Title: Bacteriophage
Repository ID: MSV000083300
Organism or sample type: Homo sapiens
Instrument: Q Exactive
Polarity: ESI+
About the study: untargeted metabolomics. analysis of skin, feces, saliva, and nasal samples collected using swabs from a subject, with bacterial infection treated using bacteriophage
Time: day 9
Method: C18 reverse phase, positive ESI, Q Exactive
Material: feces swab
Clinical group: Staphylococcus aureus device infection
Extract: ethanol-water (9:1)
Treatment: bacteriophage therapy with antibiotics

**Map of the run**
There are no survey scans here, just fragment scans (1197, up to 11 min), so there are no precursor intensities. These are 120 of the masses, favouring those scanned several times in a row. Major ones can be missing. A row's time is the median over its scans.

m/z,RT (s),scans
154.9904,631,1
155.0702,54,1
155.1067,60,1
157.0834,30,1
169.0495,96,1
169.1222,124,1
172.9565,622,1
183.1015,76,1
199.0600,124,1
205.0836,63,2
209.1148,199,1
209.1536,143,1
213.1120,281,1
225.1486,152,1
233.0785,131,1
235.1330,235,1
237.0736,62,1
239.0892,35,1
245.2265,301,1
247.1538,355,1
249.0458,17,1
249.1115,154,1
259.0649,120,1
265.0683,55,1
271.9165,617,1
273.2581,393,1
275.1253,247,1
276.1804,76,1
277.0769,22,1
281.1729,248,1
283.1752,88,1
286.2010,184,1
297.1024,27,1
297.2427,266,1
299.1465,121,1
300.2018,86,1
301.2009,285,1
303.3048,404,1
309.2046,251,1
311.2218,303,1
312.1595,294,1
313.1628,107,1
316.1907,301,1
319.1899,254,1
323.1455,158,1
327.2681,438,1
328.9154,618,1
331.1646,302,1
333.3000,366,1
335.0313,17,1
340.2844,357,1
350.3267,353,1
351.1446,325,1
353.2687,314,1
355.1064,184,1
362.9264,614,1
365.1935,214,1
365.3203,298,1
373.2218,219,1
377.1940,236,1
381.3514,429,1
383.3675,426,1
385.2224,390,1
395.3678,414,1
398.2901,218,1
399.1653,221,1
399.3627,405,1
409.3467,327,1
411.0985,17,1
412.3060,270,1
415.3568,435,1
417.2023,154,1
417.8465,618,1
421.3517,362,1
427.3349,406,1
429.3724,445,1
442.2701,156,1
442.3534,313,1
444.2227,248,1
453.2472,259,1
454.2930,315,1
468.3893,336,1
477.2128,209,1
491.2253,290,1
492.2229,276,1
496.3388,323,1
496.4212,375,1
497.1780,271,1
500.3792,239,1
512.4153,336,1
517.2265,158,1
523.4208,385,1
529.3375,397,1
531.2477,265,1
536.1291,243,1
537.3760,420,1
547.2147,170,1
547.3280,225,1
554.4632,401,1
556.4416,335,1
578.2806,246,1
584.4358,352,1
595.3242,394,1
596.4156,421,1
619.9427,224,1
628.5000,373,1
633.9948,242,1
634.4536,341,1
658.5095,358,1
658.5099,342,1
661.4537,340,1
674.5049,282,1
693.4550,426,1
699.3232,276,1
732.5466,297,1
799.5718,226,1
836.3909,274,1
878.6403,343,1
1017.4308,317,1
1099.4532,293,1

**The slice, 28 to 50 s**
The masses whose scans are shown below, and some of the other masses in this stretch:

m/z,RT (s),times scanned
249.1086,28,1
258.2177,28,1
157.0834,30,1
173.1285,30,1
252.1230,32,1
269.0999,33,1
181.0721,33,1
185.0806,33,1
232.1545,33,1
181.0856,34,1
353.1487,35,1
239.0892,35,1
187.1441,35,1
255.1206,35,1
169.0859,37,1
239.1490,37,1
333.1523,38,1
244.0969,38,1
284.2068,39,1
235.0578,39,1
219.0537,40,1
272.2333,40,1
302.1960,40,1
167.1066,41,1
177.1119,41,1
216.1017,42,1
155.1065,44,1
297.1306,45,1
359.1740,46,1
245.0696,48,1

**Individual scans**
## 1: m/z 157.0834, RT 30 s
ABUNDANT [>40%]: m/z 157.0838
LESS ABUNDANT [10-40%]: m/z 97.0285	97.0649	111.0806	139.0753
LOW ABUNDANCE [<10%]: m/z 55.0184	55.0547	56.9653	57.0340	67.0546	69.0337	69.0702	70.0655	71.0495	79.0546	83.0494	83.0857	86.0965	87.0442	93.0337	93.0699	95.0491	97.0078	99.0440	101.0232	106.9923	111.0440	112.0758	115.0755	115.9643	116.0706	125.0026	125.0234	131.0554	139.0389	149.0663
Fragments with one fitting formula: 116.0706 C5H10NO2+, 115.0755 C6H11O2+, 112.0758 C6H10NO+, 111.0440 C6H7O2+, 99.0440 C5H7O2+, 97.0285 C5H5O2+, 87.0442 C4H7O2+, 83.0494 C5H7O+.

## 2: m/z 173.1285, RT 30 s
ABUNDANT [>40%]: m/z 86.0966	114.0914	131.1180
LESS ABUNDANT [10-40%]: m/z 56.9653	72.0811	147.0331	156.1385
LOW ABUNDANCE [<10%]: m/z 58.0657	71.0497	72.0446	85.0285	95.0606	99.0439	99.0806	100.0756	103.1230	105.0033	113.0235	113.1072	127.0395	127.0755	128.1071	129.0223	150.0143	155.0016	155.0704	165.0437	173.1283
C8H17N2O2+; most likely C8H16N2O2 as [M+H]+. No structure assigned. Class: Carboxylic acids and derivatives.
Fragment ions:
  173.1283 = C8H17N2O2+ (precursor)
  131.1180 = C6H15N2O+
  128.1071 = C7H14NO+
  114.0914 = C6H12NO+
  113.1072 = C6H13N2+
  100.0756 = C5H10NO+
  86.0966 = C5H12N+
  72.0811 = C4H10N+
  72.0446 = C3H6NO+
  71.0497 = C4H7O+

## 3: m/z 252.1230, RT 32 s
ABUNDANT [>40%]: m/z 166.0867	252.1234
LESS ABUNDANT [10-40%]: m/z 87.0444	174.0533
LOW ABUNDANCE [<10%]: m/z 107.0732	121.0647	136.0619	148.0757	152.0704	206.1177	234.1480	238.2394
C13H18NO4+; most likely C13H17NO4 as [M+H]+. No structure assigned.
Chance of each structure for C13H17NO4 [M+H]+:
  CN(C)c1ccc(C(=O)OCCCC(=O)O)cc1 (in silico): 0.22
  other: 0.78
Fragment ions:
  252.1234 = C13H18NO4+ (precursor)
  206.1177 = C12H16NO2+
  166.0867 = C9H12NO2+
  152.0704 = C8H10NO2+
  148.0757 = C9H10NO+
  121.0647 = C8H9O+
  107.0732 = C7H9N+•
  87.0444 = C4H7O2+

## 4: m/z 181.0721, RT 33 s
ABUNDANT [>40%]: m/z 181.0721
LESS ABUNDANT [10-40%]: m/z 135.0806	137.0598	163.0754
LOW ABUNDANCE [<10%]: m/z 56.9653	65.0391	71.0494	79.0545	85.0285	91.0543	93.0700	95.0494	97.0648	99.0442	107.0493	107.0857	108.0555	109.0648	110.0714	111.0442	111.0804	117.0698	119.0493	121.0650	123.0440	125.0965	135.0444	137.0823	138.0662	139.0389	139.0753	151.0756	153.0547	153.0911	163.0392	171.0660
C7H9N4O2+; most likely C7H8N4O2 as [M+H]+. No structure assigned.

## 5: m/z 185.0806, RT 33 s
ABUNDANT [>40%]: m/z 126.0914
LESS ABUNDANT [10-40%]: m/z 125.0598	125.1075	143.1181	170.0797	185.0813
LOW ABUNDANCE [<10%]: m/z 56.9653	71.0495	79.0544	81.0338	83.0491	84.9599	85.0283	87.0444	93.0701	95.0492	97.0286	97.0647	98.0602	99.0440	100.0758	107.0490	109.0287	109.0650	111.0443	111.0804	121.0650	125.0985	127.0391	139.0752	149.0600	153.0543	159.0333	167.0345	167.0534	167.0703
The ion is C9H13O4+. Some main peaks are unassigned, so the spectrum may be mixed.

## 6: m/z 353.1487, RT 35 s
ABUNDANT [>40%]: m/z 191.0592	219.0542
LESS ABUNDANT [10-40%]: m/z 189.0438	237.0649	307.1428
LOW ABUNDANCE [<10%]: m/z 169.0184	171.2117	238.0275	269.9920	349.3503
Neutral losses: CH2O2 to 307.1428. Candidate ion formulas, none certain: C12H25N4O6S+, score 0.58; C16H27NaO5P+, score 0.11. If right, neutral C12H24N4O6S, [M+H]+. If C12H25N4O6S+: assigned product ions: 307.1428 C11H23N4O4S+, 237.0649 C6H13N4O4S+, 219.0542 C6H11N4O3S+, 191.0592 C5H11N4O2S+, 189.0438 C5H9N4O2S+, 169.0184 C5H5N4OS+.

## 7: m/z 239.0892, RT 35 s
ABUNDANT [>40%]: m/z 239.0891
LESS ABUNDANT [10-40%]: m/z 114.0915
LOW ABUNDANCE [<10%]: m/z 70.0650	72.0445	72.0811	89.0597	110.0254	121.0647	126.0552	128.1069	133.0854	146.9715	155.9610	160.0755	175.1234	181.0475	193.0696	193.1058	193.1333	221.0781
The ion is C10H16NaO5+. A better scan would help confirm this.

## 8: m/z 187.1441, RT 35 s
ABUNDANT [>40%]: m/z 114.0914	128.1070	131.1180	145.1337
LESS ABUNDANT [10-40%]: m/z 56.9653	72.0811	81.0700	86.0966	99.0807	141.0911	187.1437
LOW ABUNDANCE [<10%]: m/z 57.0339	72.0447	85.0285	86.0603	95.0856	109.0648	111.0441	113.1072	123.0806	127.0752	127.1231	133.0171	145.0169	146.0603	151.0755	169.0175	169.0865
C9H19N2O2+; most likely C9H18N2O2 as [M+H]+. No structure assigned.
Chance of each structure for C9H18N2O2 [M+H]+:
  N-(4-acetamidobutyl)propanamide, CCC(=O)NCCCCNC(C)=O (in silico): 0.23
  other: 0.77
Fragment ions:
  187.1437 = C9H19N2O2+ (precursor)
  145.1337 = C7H17N2O+
  141.0911 = C8H13O2+
  131.1180 = C6H15N2O+
  128.1070 = C7H14NO+
  123.0806 = C8H11O+
  114.0914 = C6H12NO+
  113.1072 = C6H13N2+
  109.0648 = C7H9O+
  99.0807 = C6H11O+
  86.0966 = C5H12N+
  81.0700 = C6H9+
  72.0811 = C4H10N+
  72.0447 = C3H6NO+

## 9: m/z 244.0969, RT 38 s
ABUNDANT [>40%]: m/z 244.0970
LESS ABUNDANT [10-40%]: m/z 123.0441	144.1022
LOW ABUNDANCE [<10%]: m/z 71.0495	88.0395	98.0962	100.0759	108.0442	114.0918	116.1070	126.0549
Tentative composition C14H14NO3+. A better scan would help confirm this.
Chance of each structure for C14H13NO3 [M+H]+:
  N-[(3,4-dihydroxyphenyl)methyl]benzamide, O=C(NCc1ccc(O)c(O)c1)c1ccccc1: 0.05
  4-{(E)-[(2-methoxyphenyl)imino]methyl}benzene-1,3-diol, COc1ccccc1N=Cc1ccc(O)cc1O: 0.05
  other: 0.90
Fragment ions:
  244.0970 = C14H14NO3+ (precursor)
  126.0549 = C6H8NO2+
  123.0441 = C7H7O2+
  108.0442 = C6H6NO+
  88.0395 = C3H6NO2+
  71.0495 = C4H7O+

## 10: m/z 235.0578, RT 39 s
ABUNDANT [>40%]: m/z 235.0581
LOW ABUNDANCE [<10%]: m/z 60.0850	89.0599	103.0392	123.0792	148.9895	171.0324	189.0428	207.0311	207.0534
The ion is C10H12NaO5+. Another ion of the same compound would help confirm this.

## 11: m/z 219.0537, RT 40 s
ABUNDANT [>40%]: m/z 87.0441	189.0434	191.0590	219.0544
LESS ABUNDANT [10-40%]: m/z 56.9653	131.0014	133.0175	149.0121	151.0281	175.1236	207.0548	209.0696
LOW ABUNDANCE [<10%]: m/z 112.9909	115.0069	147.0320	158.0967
Likely calcium adduct ion: CaC7H15O5+.

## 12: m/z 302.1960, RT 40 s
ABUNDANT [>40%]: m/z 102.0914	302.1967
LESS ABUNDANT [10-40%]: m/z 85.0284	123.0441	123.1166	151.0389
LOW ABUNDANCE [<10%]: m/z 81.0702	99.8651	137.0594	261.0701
[M+H]+ of C15H27NO5; best candidate, uncertain: CC1(C)CC(OC(=O)CCC(=O)O)CC(C)(C)N1CCO.
Chance of each structure for C15H27NO5 [M+H]+:
  CC1(C)CC(OC(=O)CCC(=O)O)CC(C)(C)N1CCO: 0.69
  other: 0.31
Fragment ions:
  302.1967 = C15H28NO5+ (precursor)
  151.0389 = C8H7O3+
  137.0594 = C8H9O2+
  123.1166 = C9H15+
  123.0441 = C7H7O2+
  102.0914 = C5H12NO+
  85.0284 = C4H5O2+
  81.0702 = C6H9+

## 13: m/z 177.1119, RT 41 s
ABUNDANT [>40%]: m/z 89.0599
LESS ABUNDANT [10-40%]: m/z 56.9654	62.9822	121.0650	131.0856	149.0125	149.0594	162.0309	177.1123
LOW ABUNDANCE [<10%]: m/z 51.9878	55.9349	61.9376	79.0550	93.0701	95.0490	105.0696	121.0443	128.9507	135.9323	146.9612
The ion is C8H17O4+.

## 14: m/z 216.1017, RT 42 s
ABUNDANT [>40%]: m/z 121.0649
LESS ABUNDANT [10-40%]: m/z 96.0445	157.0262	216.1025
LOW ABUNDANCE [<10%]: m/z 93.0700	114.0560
C13H14NO2+; most likely C13H13NO2 as [M+H]+. No structure assigned.
Fragment ions:
  216.1025 = C13H14NO2+ (precursor)
  121.0649 = C8H9O+
  96.0445 = C5H6NO+

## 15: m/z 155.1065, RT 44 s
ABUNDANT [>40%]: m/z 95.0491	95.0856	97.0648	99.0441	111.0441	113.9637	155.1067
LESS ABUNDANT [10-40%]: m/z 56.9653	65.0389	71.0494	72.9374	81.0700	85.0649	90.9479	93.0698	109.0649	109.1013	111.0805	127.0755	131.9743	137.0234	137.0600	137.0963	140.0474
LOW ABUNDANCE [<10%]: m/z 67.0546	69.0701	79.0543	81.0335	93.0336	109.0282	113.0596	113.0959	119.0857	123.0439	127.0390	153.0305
C9H15O2+; most likely C9H14O2 as [M+H]+. No structure assigned.
Fragment ions:
  155.1067 = C9H15O2+ (precursor)
  137.0963 = C9H13O+
  127.0755 = C7H11O2+
  119.0857 = C9H11+
  113.0959 = C7H13O+
  113.0596 = C6H9O2+
  111.0805 = C7H11O+
  111.0441 = C6H7O2+
  109.1013 = C8H13+
  109.0649 = C7H9O+
  99.0441 = C5H7O2+
  97.0648 = C6H9O+
  95.0856 = C7H11+
  95.0491 = C6H7O+
  93.0698 = C7H9+
  93.0336 = C6H5O+
  85.0649 = C5H9O+
  81.0700 = C6H9+
  81.0335 = C5H5O+
  79.0543 = C6H7+
  71.0494 = C4H7O+
  69.0701 = C5H9+
  67.0546 = C5H7+
  65.0389 = C5H5+

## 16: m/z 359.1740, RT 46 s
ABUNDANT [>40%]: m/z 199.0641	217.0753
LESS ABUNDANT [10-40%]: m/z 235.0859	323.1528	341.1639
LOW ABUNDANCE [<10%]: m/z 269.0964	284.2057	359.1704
Neutral losses: H2O to 341.1639, 2 H2O to 323.1528. Candidate ion formulas, none certain: C14H33O6P2+, score 0.31.

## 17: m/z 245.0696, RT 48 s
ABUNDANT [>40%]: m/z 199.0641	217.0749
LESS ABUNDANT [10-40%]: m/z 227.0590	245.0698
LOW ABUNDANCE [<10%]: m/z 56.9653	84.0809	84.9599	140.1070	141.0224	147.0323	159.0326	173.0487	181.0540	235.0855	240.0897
Reads as metal adduct ion.

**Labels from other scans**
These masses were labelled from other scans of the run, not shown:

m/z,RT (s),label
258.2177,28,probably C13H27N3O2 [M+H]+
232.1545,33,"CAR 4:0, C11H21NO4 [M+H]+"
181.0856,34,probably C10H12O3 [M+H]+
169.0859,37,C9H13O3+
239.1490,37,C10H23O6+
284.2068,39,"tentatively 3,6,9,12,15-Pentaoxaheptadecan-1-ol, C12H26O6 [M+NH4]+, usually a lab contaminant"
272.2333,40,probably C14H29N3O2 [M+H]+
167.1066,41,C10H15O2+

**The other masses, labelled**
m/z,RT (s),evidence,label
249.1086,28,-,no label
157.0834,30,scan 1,no label
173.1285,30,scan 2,probably C8H16N2O2 [M+H]+
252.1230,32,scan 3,probably C13H17NO4 [M+H]+
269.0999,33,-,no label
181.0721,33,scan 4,probably C7H8N4O2 [M+H]+
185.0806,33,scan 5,probably C9H13O4+ (the spectrum may be mixed)
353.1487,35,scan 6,no label
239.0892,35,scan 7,probably C10H16NaO5+
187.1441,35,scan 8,probably C9H18N2O2 [M+H]+
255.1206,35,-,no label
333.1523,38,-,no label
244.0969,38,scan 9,tentatively C14H14NO3+
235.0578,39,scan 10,probably C10H12NaO5+
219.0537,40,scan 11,probably a calcium adduct ion
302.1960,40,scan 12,"tentatively CC1(C)CC(OC(=O)CCC(=O)O)CC(C)(C)N1CCO, C15H27NO5 [M+H]+, usually a lab contaminant"
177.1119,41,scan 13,probably C8H17O4+
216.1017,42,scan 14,probably C13H13NO2 [M+H]+
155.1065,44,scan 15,probably C9H14O2 [M+H]+
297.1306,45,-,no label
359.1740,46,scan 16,no label
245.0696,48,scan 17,probably a metal adduct ion